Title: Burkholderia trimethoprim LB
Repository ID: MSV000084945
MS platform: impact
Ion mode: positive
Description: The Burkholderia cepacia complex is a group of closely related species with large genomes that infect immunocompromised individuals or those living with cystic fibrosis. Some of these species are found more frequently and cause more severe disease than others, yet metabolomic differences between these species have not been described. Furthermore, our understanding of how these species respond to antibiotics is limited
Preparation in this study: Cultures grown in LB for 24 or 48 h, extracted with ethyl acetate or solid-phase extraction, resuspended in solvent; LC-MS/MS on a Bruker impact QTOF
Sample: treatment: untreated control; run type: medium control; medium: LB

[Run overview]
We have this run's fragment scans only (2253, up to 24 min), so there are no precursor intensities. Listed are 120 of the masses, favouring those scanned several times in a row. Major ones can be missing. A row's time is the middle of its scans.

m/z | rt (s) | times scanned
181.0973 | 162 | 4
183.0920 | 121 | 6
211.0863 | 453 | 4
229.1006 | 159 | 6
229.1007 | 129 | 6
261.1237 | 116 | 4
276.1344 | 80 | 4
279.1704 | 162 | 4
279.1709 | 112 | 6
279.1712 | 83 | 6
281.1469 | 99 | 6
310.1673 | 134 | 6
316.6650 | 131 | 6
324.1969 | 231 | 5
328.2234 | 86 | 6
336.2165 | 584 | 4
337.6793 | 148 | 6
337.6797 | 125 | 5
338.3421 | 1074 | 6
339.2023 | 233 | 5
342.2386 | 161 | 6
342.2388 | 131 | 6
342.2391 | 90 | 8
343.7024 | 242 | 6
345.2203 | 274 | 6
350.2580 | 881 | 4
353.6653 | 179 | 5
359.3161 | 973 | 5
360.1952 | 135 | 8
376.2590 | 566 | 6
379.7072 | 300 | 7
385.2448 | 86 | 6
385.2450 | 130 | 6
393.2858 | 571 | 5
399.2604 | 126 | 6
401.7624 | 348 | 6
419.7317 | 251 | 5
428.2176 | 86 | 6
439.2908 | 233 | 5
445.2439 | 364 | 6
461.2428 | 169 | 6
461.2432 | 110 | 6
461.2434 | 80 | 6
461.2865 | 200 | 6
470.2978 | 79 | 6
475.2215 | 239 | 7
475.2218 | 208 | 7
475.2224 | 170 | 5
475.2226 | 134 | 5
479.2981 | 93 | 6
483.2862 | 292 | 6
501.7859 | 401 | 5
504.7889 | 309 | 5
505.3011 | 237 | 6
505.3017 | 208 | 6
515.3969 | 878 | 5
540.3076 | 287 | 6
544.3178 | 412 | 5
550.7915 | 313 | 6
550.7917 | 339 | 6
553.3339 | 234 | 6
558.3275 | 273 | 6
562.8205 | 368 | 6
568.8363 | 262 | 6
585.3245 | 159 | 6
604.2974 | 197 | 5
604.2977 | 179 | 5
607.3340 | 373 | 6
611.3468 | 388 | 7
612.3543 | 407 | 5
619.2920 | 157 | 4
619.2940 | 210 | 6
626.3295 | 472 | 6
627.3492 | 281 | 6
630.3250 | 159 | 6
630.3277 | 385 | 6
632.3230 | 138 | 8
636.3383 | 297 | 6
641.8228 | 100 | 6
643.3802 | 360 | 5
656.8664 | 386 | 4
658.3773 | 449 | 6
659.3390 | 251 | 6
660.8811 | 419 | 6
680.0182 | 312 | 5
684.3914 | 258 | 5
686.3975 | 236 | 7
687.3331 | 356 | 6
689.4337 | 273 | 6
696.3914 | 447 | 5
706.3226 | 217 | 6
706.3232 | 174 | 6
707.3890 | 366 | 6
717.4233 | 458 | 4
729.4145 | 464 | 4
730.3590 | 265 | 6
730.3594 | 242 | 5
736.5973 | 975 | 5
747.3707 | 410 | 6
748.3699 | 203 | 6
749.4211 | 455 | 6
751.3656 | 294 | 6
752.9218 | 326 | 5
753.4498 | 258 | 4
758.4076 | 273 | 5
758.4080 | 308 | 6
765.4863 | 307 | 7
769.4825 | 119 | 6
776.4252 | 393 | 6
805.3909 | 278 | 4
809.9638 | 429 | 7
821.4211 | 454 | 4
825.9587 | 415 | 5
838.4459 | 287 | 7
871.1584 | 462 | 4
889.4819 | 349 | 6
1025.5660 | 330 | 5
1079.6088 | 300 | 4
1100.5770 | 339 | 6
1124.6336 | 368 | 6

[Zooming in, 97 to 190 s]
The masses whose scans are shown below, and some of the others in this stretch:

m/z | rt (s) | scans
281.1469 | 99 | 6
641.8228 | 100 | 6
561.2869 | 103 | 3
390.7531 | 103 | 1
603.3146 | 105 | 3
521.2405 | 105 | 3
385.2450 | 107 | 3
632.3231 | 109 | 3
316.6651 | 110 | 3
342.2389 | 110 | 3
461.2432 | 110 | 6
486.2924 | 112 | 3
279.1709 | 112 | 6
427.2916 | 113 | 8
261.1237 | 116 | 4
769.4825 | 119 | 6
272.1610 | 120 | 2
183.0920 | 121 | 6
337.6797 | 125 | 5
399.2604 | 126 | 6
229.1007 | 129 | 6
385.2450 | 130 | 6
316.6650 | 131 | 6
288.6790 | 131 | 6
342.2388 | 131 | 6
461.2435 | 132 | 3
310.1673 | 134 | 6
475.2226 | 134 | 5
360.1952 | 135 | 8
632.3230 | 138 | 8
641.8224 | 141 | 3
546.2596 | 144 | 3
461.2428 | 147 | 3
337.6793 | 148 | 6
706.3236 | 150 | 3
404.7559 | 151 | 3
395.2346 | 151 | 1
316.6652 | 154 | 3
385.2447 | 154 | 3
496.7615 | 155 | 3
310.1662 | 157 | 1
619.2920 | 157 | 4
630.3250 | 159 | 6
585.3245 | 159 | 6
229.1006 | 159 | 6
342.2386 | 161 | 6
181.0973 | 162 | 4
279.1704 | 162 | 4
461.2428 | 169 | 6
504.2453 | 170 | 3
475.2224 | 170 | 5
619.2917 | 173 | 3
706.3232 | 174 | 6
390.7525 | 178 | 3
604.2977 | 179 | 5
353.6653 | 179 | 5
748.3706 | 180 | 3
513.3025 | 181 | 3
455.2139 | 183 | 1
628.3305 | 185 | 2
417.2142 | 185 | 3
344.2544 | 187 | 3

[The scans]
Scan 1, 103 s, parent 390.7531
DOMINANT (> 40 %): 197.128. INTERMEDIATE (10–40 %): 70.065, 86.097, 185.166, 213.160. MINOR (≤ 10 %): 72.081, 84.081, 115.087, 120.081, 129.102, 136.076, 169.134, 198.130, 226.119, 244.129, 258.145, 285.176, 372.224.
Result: Small ions: 129.102 C6H13N2O+, 86.097 C5H12N+, 72.081 C4H10N+, 70.065 C4H8N+. Often a marker: 70.065 (proline immonium); isomers are possible. No formula scored well. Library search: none.

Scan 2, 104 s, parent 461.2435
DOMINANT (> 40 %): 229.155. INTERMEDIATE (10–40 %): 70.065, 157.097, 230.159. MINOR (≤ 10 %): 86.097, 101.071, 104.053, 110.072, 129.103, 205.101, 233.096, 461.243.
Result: The ion is C20H37N4O6S+. Class: Carboxylic acids and derivatives.
Peak formulas, by exact mass: 70.065 C4H8N+ | 86.097 C5H12N+ | 101.071 C4H9N2O+ | 104.053 C4H10NS+ | 110.072 C5H8N3+ | 157.097 C7H13N2O2+ | 229.155 C11H21N2O3+ | 461.243 precursor

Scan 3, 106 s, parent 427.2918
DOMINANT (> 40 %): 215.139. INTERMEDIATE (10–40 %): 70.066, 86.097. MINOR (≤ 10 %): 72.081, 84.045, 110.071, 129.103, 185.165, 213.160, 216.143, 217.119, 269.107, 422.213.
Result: Ion C21H39N4O5+, likely [M+H]+ of C21H38N4O5; structure open. Class: Polypeptides.
Chance of each structure for C21H38N4O5 [M+H]+: CC(C)CC(NC(=O)C(N)C(C)C)C(=O)N1CCCC1C(=O)NC(C(=O)O)C(C)C: 15% | CCC(C)C(NC(=O)C(N)C(C)C)C(=O)N1CCCC1C(=O)NC(C(=O)O)C(C)C (in silico): 7% | other: 78%
Peak formulas, by exact mass: 70.066 C4H8N+ | 72.081 C4H10N+ | 86.097 C5H12N+ | 110.071 C5H8N3+ | 185.165 C10H21N2O+ | 215.139 C10H19N2O3+ | 217.119 C9H17N2O4+

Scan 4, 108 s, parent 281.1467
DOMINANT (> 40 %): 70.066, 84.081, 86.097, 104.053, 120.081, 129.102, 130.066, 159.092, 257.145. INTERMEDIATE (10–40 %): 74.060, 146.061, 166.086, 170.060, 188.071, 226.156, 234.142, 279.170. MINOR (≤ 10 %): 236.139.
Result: Small ions: 129.102 C6H13N2O+, 86.097 C5H12N+, 84.081 C5H10N+, 74.060 C3H8NO+, 70.066 C4H8N+. Often a marker: 86.097 (leucine or isoleucine immonium), 84.081 (lysine or pipecolate immonium), 70.066 (proline immonium); isomers are possible. No formula scored well. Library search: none.

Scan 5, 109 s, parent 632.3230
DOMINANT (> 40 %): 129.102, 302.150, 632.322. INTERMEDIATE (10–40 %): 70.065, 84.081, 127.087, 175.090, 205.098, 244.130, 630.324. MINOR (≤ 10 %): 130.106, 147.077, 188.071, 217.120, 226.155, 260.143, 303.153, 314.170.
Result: Ion C30H46N7O6S+, likely [M+H]+ of C30H45N7O6S; structure open.
Chance of each structure for C30H45N7O6S [M+H]+: CSCCC(NC(=O)C(C)N)C(=O)NC(CCCCN)C(=O)N1CCCC1C(=O)NC(Cc1c[nH]c2ccccc12)C(=O)O: 53% | other: 47%
Peak formulas, by exact mass: 70.065 C4H8N+ | 84.081 C5H10N+ | 127.087 C6H11N2O+ | 129.102 C6H13N2O+ | 147.077 C5H11N2O3+ | 175.090 C7H15N2OS+ | 205.098 C11H13N2O2+ | 217.120 C10H13N6+ | 632.322 precursor

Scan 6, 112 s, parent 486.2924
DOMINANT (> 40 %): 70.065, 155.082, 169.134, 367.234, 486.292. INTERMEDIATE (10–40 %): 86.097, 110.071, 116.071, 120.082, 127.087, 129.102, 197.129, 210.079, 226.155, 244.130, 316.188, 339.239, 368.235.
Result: Ion C22H40N5O7+, likely [M+H]+ of C22H39N5O7; structure open. Class: Polypeptides.
Peak formulas, by exact mass: 70.065 C4H8N+ | 86.097 C5H12N+ | 110.071 C5H8N3+ | 116.071 C5H10NO2+ | 127.087 C6H11N2O+ | 129.102 C6H13N2O+ | 155.082 C7H11N2O2+ | 169.134 C9H17N2O+ | 197.129 C10H17N2O2+ | 210.079 C13H10N2O+• | 226.155 C11H20N3O2+ | 244.130 C10H18N3O4+ | 316.188 C14H26N3O5+ | 367.234 C18H31N4O4+ | 486.292 precursor

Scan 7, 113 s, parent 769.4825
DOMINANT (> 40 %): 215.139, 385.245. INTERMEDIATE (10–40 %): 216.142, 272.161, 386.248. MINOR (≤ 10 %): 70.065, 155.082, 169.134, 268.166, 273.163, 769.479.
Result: The ion is C36H65N8O10+.
Peak formulas, by exact mass: 70.065 C4H8N+ | 155.082 C7H11N2O2+ | 215.139 C10H19N2O3+ | 769.479 precursor

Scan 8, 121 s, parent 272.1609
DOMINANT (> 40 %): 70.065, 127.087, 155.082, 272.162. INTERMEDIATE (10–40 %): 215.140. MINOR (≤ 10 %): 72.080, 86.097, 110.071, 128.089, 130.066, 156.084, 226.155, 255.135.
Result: The ion is C12H22N3O4+. Class: Polypeptides.
Peak formulas, by exact mass: 70.065 C4H8N+ | 72.080 C4H10N+ | 86.097 C5H12N+ | 110.071 C5H8N3+ | 127.087 C6H11N2O+ | 130.066 C9H8N+ | 155.082 C7H11N2O2+ | 215.140 C10H19N2O3+ loss of C2H3NO | 226.155 C11H20N3O2+ loss of CH2O2 | 255.135 C12H19N2O4+ loss of NH3 | 272.162 precursor

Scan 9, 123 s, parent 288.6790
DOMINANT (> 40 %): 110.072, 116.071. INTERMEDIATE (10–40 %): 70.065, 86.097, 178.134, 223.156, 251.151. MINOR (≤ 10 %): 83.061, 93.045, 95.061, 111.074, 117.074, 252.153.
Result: Small ions: 86.097 C5H12N+, 70.065 C4H8N+. Often a marker: 86.097 (leucine or isoleucine immonium), 70.065 (proline immonium); isomers are possible. No formula scored well. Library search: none.

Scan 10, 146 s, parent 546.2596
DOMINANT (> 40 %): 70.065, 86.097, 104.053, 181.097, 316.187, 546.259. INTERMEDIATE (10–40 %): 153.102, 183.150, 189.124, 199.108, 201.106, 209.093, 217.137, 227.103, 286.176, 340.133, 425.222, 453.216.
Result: Ion C23H40N5O8S+, likely [M+H]+ of C23H39N5O8S; structure open. Class: Polypeptides.
Peak formulas, by exact mass: 70.065 C4H8N+ | 86.097 C5H12N+ | 104.053 C4H10NS+ | 153.102 C8H13N2O+ | 181.097 C9H13N2O2+ | 189.124 C8H17N2O3+ | 199.108 C9H15N2O3+ | 201.106 C9H17N2OS+ | 209.093 C10H13N2O3+ | 217.137 C10H21N2OS+ | 227.103 C10H15N2O4+ | 286.176 C13H24N3O4+ | 316.187 C14H26N3O5+ | 340.133 C15H22N3O4S+ | 453.216 C21H33N4O5S+ loss of C2H7NO3 | 546.259 precursor

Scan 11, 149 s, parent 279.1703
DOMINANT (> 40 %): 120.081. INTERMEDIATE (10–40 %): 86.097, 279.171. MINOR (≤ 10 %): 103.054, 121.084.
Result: [M+H]+ of C15H22N2O3; a weak lead is H-Phe-Leu-OH, CC(C)CC(NC(=O)C(N)Cc1ccccc1)C(=O)O or something close to it. Class: Carboxylic acids and derivatives.
Peak formulas, by exact mass: 86.097 C5H12N+ | 103.054 C8H7+ | 279.171 precursor

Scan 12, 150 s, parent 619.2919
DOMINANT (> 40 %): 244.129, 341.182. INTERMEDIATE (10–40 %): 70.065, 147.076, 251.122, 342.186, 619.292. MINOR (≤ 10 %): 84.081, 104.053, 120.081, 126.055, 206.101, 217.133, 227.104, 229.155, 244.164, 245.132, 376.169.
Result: Ion C29H43N6O7S+, likely [M+H]+ of C29H42N6O7S; structure open. Class: Polypeptides.
Chance of each structure for C29H42N6O7S [M+H]+: CSCCC(N)C(=O)NC(Cc1ccccc1)C(=O)N1CCCC1C(=O)N1CCCC1C(=O)NC(CCC(N)=O)C(=O)O (in silico): 22% | other: 78%
Peak formulas, by exact mass: 70.065 C4H8N+ | 84.081 C5H10N+ | 104.053 C4H10NS+ | 126.055 C6H8NO2+ | 147.076 C5H11N2O3+ | 206.101 C12H16NS+ | 217.133 C13H17N2O+ | 229.155 C11H21N2O3+ | 244.129 C10H18N3O4+ | 251.122 C13H19N2OS+ | 341.182 C15H25N4O5+ | 619.292 precursor

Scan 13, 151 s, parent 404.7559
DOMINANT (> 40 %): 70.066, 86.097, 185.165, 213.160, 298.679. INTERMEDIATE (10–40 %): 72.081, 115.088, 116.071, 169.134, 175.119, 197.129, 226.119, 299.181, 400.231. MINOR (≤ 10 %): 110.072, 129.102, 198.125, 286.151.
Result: Small ions: 169.134 C9H17N2O+, 116.071 C5H10NO2+, 86.097 C5H12N+, 72.081 C4H10N+, 70.066 C4H8N+. Often a marker: 86.097 (leucine or isoleucine immonium), 70.066 (proline immonium); isomers are possible. No formula scored well. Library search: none.

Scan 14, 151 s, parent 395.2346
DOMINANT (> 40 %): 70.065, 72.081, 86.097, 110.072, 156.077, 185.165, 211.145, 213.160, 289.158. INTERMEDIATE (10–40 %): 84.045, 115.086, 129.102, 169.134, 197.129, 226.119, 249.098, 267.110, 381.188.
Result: Small ions: 169.134 C9H17N2O+, 156.077 C6H10N3O2+, 129.102 C6H13N2O+, 115.086 C5H11N2O+, 86.097 C5H12N+, 84.045 C4H6NO+, 72.081 C4H10N+, 70.065 C4H8N+. Often a marker: 86.097 (leucine or isoleucine immonium), 84.045 (glutamate or glutamine fragment), 70.065 (proline immonium); isomers are possible. No formula scored well. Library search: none.

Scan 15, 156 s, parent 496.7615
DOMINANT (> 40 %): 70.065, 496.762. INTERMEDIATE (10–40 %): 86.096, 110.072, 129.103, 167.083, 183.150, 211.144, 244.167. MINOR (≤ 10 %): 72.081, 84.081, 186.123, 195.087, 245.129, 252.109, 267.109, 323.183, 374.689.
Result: Small ions: 129.103 C6H13N2O+, 86.096 C5H12N+, 84.081 C5H10N+, 72.081 C4H10N+, 70.065 C4H8N+. Often a marker: 86.096 (leucine or isoleucine immonium), 70.065 (proline immonium); isomers are possible. No formula scored well. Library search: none.

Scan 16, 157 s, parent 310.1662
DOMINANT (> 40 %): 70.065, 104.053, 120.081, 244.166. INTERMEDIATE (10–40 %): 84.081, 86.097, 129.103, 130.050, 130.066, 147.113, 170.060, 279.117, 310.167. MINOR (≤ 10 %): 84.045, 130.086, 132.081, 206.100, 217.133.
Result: The ion is C16H24NO5+. Possibly formed in the source.
Peak formulas, by exact mass: 70.065 C4H8N+ | 84.045 C4H6NO+ | 84.081 C5H10N+ | 86.097 C5H12N+ | 130.050 C5H8NO3+ | 130.066 C9H8N+ | 130.086 C6H12NO2+ | 132.081 C9H10N+ | 170.060 C11H8NO+ | 310.167 precursor

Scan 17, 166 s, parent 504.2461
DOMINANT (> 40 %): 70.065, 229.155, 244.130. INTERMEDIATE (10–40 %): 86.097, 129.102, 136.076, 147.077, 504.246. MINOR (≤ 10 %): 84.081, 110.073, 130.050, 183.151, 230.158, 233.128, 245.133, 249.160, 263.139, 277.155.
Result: Ion C24H34N5O7+, likely [M+H]+ of C24H33N5O7; structure open. Class: Polypeptides.
Chance of each structure for C24H33N5O7 [M+H]+: NC(=O)CCC(NC(=O)C1CCCN1C(=O)C(Cc1ccc(O)cc1)NC(=O)C1CCCN1)C(=O)O (in silico): 16% | NC(=O)CCC(NC(=O)C1CCCN1C(=O)C1CCCN1C(=O)C(N)Cc1ccc(O)cc1)C(=O)O (in silico): 4% | other: 80%
Peak formulas, by exact mass: 70.065 C4H8N+ | 84.081 C5H10N+ | 86.097 C5H12N+ | 129.102 C6H13N2O+ | 130.050 C5H8NO3+ | 136.076 C8H10NO+ | 147.077 C5H11N2O3+ | 229.155 C11H21N2O3+ | 233.128 C13H17N2O2+ | 244.130 C10H18N3O4+ | 504.246 precursor

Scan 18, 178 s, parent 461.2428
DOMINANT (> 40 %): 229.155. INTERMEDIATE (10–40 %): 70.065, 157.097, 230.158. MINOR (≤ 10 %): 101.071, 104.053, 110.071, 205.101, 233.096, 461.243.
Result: The ion is C20H37N4O6S+. Class: Carboxylic acids and derivatives.
Peak formulas, by exact mass: 70.065 C4H8N+ | 101.071 C4H9N2O+ | 110.071 C5H8N3+ | 157.097 C7H13N2O2+ | 229.155 C11H21N2O3+ | 461.243 precursor

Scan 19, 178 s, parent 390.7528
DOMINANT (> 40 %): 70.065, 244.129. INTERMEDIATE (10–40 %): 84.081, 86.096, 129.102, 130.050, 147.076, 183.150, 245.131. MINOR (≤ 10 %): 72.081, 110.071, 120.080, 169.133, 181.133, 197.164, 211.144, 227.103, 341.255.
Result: Small ions: 147.076 C5H11N2O3+, 130.050 C5H8NO3+, 129.102 C6H13N2O+, 110.071 C5H8N3+, 86.096 C5H12N+, 84.081 C5H10N+, 72.081 C4H10N+, 70.065 C4H8N+. Often a marker: 84.081 (lysine or pipecolate immonium), 70.065 (proline immonium); isomers are possible. No formula scored well. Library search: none.

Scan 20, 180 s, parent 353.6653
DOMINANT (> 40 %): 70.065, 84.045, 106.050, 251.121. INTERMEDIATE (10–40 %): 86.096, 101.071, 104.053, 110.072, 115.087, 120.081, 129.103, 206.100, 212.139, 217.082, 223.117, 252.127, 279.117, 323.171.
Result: Small ions: 129.103 C6H13N2O+, 115.087 C5H11N2O+, 106.050 C3H8NO3+, 101.071 C4H9N2O+, 86.096 C5H12N+, 84.045 C4H6NO+, 70.065 C4H8N+. Often a marker: 86.096 (leucine or isoleucine immonium), 84.045 (glutamate or glutamine fragment), 70.065 (proline immonium); isomers are possible. No formula scored well. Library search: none.

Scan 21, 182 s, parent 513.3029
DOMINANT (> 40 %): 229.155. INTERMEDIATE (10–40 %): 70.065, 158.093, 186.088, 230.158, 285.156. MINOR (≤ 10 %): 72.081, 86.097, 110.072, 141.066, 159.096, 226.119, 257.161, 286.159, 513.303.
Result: Ion C23H41N6O7+, likely [M+H]+ of C23H40N6O7; structure open.
Chance of each structure for C23H40N6O7 [M+H]+: CCC(C)C(NC(=O)C1CCCN1C(=O)C(NC(=O)C(C)NC(=O)C(N)CC(N)=O)C(C)C)C(=O)O (in silico): 10% | CC(C)CC(NC(=O)C1CCCN1C(=O)C(NC(=O)C(C)NC(=O)C(N)CC(N)=O)C(C)C)C(=O)O (in silico): 4% | other: 86%
Peak formulas, by exact mass: 70.065 C4H8N+ | 72.081 C4H10N+ | 110.072 C5H8N3+ | 141.066 C6H9N2O2+ | 158.093 C6H12N3O2+ | 186.088 C7H12N3O3+ | 226.119 C10H16N3O3+ | 229.155 C11H21N2O3+ | 257.161 C11H21N4O3+ | 285.156 C12H21N4O4+ | 513.303 precursor

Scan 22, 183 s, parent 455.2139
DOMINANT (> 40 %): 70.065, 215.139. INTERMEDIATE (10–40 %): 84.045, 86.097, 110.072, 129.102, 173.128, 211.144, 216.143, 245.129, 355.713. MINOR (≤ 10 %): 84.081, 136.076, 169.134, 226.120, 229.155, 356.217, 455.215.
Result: Ion C20H31N4O8+, likely [M+H]+ of C20H30N4O8; structure open.
Chance of each structure for C20H30N4O8 [M+H]+: CC(C)C(NC(=O)C1CCCN1C(=O)C(CCC(=O)O)NC(=O)C1CCC(=O)N1)C(=O)O (in silico): 20% | other: 80%
Peak formulas, by exact mass: 70.065 C4H8N+ | 84.045 C4H6NO+ | 84.081 C5H10N+ | 86.097 C5H12N+ | 110.072 C5H8N3+ | 129.102 C6H13N2O+ | 136.076 C8H10NO+ | 169.134 C9H17N2O+ | 173.128 C8H17N2O2+ | 211.144 C11H19N2O2+ | 215.139 C10H19N2O3+ | 226.120 C10H16N3O3+ | 229.155 C11H21N2O3+ | 245.129 C14H17N2O2+ | 356.217 C17H30N3O5+ loss of C3HNO3 | 455.215 precursor

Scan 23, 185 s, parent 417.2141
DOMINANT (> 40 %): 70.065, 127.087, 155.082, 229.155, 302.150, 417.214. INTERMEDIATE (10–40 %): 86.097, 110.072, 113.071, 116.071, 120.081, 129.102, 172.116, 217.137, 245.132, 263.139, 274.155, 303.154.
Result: Ion C21H29N4O5+, likely [M+H]+ of C21H28N4O5; structure open.
Chance of each structure for C21H28N4O5 [M+H]+: NCC(=O)N1CCCC1C(=O)NC(Cc1ccccc1)C(=O)N1CCCC1C(=O)O (in silico): 19% | other: 81%
Peak formulas, by exact mass: 70.065 C4H8N+ | 86.097 C5H12N+ | 110.072 C5H8N3+ | 113.071 C5H9N2O+ | 116.071 C5H10NO2+ | 127.087 C6H11N2O+ | 129.102 C6H13N2O+ | 155.082 C7H11N2O2+ | 229.155 C11H21N2O3+ | 245.132 C19H17+ | 263.139 C14H19N2O3+ | 274.155 C15H20N3O2+ | 302.150 C16H20N3O3+ | 417.214 precursor

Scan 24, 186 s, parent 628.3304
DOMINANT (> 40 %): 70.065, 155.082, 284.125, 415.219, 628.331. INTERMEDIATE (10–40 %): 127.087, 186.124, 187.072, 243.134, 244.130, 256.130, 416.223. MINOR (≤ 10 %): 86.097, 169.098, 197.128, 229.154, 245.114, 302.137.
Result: Ion C27H46N7O10+, likely [M+H]+ of C27H45N7O10; structure open. Class: Carboxylic acids and derivatives.
Peak formulas, by exact mass: 70.065 C4H8N+ | 86.097 C5H12N+ | 127.087 C6H11N2O+ | 155.082 C7H11N2O2+ | 169.098 C8H13N2O2+ | 186.124 C8H16N3O2+ | 197.128 C10H17N2O2+ | 229.154 C11H21N2O3+ | 243.134 C11H19N2O4+ | 302.137 C13H16N7O2+ | 415.219 C18H31N4O7+ | 628.331 precursor

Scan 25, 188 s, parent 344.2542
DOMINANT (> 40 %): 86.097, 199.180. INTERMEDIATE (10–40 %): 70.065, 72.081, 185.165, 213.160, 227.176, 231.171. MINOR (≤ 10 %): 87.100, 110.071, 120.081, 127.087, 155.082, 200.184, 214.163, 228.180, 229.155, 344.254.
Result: [M+H]+ of C17H33N3O4; a weak lead is Leu-Ile-Val, CCC(C)C(NC(=O)C(N)CC(C)C)C(=O)NC(C(=O)O)C(C)C or something close to it.
Peak formulas, by exact mass: 70.065 C4H8N+ | 72.081 C4H10N+ | 86.097 C5H12N+ | 110.071 C5H8N3+ | 127.087 C6H11N2O+ | 155.082 C7H11N2O2+ | 185.165 C10H21N2O+ | 199.180 C11H23N2O+ | 213.160 C11H21N2O2+ | 227.176 C12H23N2O2+ | 229.155 C11H21N2O3+ | 231.171 C11H23N2O3+ | 344.254 precursor

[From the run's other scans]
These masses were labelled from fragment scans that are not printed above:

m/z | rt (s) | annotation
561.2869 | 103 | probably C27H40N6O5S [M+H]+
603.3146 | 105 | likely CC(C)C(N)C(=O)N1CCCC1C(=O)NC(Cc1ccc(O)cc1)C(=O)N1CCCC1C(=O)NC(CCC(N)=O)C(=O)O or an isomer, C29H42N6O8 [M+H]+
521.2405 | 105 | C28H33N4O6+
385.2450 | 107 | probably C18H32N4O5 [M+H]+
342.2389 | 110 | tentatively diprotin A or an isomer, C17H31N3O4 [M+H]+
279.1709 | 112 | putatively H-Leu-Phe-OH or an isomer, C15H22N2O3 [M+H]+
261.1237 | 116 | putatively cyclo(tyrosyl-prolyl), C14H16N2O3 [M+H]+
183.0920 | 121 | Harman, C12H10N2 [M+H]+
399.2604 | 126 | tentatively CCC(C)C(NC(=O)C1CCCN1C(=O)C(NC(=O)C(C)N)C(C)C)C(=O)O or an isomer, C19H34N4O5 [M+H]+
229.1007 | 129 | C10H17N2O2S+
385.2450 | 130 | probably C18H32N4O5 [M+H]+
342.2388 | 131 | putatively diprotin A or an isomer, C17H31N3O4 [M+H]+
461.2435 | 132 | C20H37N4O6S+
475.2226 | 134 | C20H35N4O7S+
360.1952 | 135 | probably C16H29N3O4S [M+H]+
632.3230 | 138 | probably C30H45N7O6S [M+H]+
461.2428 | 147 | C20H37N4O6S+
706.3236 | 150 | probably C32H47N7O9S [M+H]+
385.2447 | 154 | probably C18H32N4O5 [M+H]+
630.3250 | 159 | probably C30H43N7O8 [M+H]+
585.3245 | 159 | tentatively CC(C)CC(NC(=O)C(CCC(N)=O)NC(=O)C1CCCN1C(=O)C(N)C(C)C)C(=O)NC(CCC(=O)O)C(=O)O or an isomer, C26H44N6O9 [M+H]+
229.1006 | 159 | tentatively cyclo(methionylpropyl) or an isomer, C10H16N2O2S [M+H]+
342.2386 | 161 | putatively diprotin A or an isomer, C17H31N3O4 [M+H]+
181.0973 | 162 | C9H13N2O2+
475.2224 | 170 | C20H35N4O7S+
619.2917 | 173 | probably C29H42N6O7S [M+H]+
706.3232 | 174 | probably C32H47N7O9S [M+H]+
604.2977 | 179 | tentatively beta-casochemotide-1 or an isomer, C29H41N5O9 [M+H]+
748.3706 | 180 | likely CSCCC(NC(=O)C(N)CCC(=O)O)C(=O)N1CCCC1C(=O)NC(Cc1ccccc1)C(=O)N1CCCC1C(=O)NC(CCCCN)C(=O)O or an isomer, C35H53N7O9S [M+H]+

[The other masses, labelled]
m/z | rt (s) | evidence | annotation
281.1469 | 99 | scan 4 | no label
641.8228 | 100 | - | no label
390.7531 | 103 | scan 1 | no label
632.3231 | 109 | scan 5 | probably C30H45N7O6S [M+H]+
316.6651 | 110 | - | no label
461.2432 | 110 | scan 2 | C20H37N4O6S+
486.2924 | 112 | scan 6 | probably C22H39N5O7 [M+H]+
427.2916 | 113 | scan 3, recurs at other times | probably C21H38N4O5 [M+H]+ (perhaps background, or a peak's tail)
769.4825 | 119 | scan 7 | C36H65N8O10+
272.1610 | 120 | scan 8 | C12H22N3O4+
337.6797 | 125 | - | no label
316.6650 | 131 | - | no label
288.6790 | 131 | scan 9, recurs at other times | no label (perhaps background, or a peak's tail)
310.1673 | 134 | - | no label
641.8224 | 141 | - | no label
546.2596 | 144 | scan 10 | probably C23H39N5O8S [M+H]+
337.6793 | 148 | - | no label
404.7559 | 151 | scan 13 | no label
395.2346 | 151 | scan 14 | no label
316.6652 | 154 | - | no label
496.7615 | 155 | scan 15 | no label
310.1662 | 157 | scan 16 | probably C16H24NO5+
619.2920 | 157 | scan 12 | probably C29H42N6O7S [M+H]+
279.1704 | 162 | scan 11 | tentatively H-Phe-Leu-OH or an isomer, C15H22N2O3 [M+H]+
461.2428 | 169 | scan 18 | C20H37N4O6S+
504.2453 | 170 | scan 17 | probably C24H33N5O7 [M+H]+
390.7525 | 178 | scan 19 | no label
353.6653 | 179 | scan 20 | no label
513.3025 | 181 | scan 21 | probably C23H40N6O7 [M+H]+
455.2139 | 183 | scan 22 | probably C20H30N4O8 [M+H]+
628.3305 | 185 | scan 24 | probably C27H45N7O10 [M+H]+
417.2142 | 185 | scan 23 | probably C21H28N4O5 [M+H]+
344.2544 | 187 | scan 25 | tentatively Leu-Ile-Val or an isomer, C17H33N3O4 [M+H]+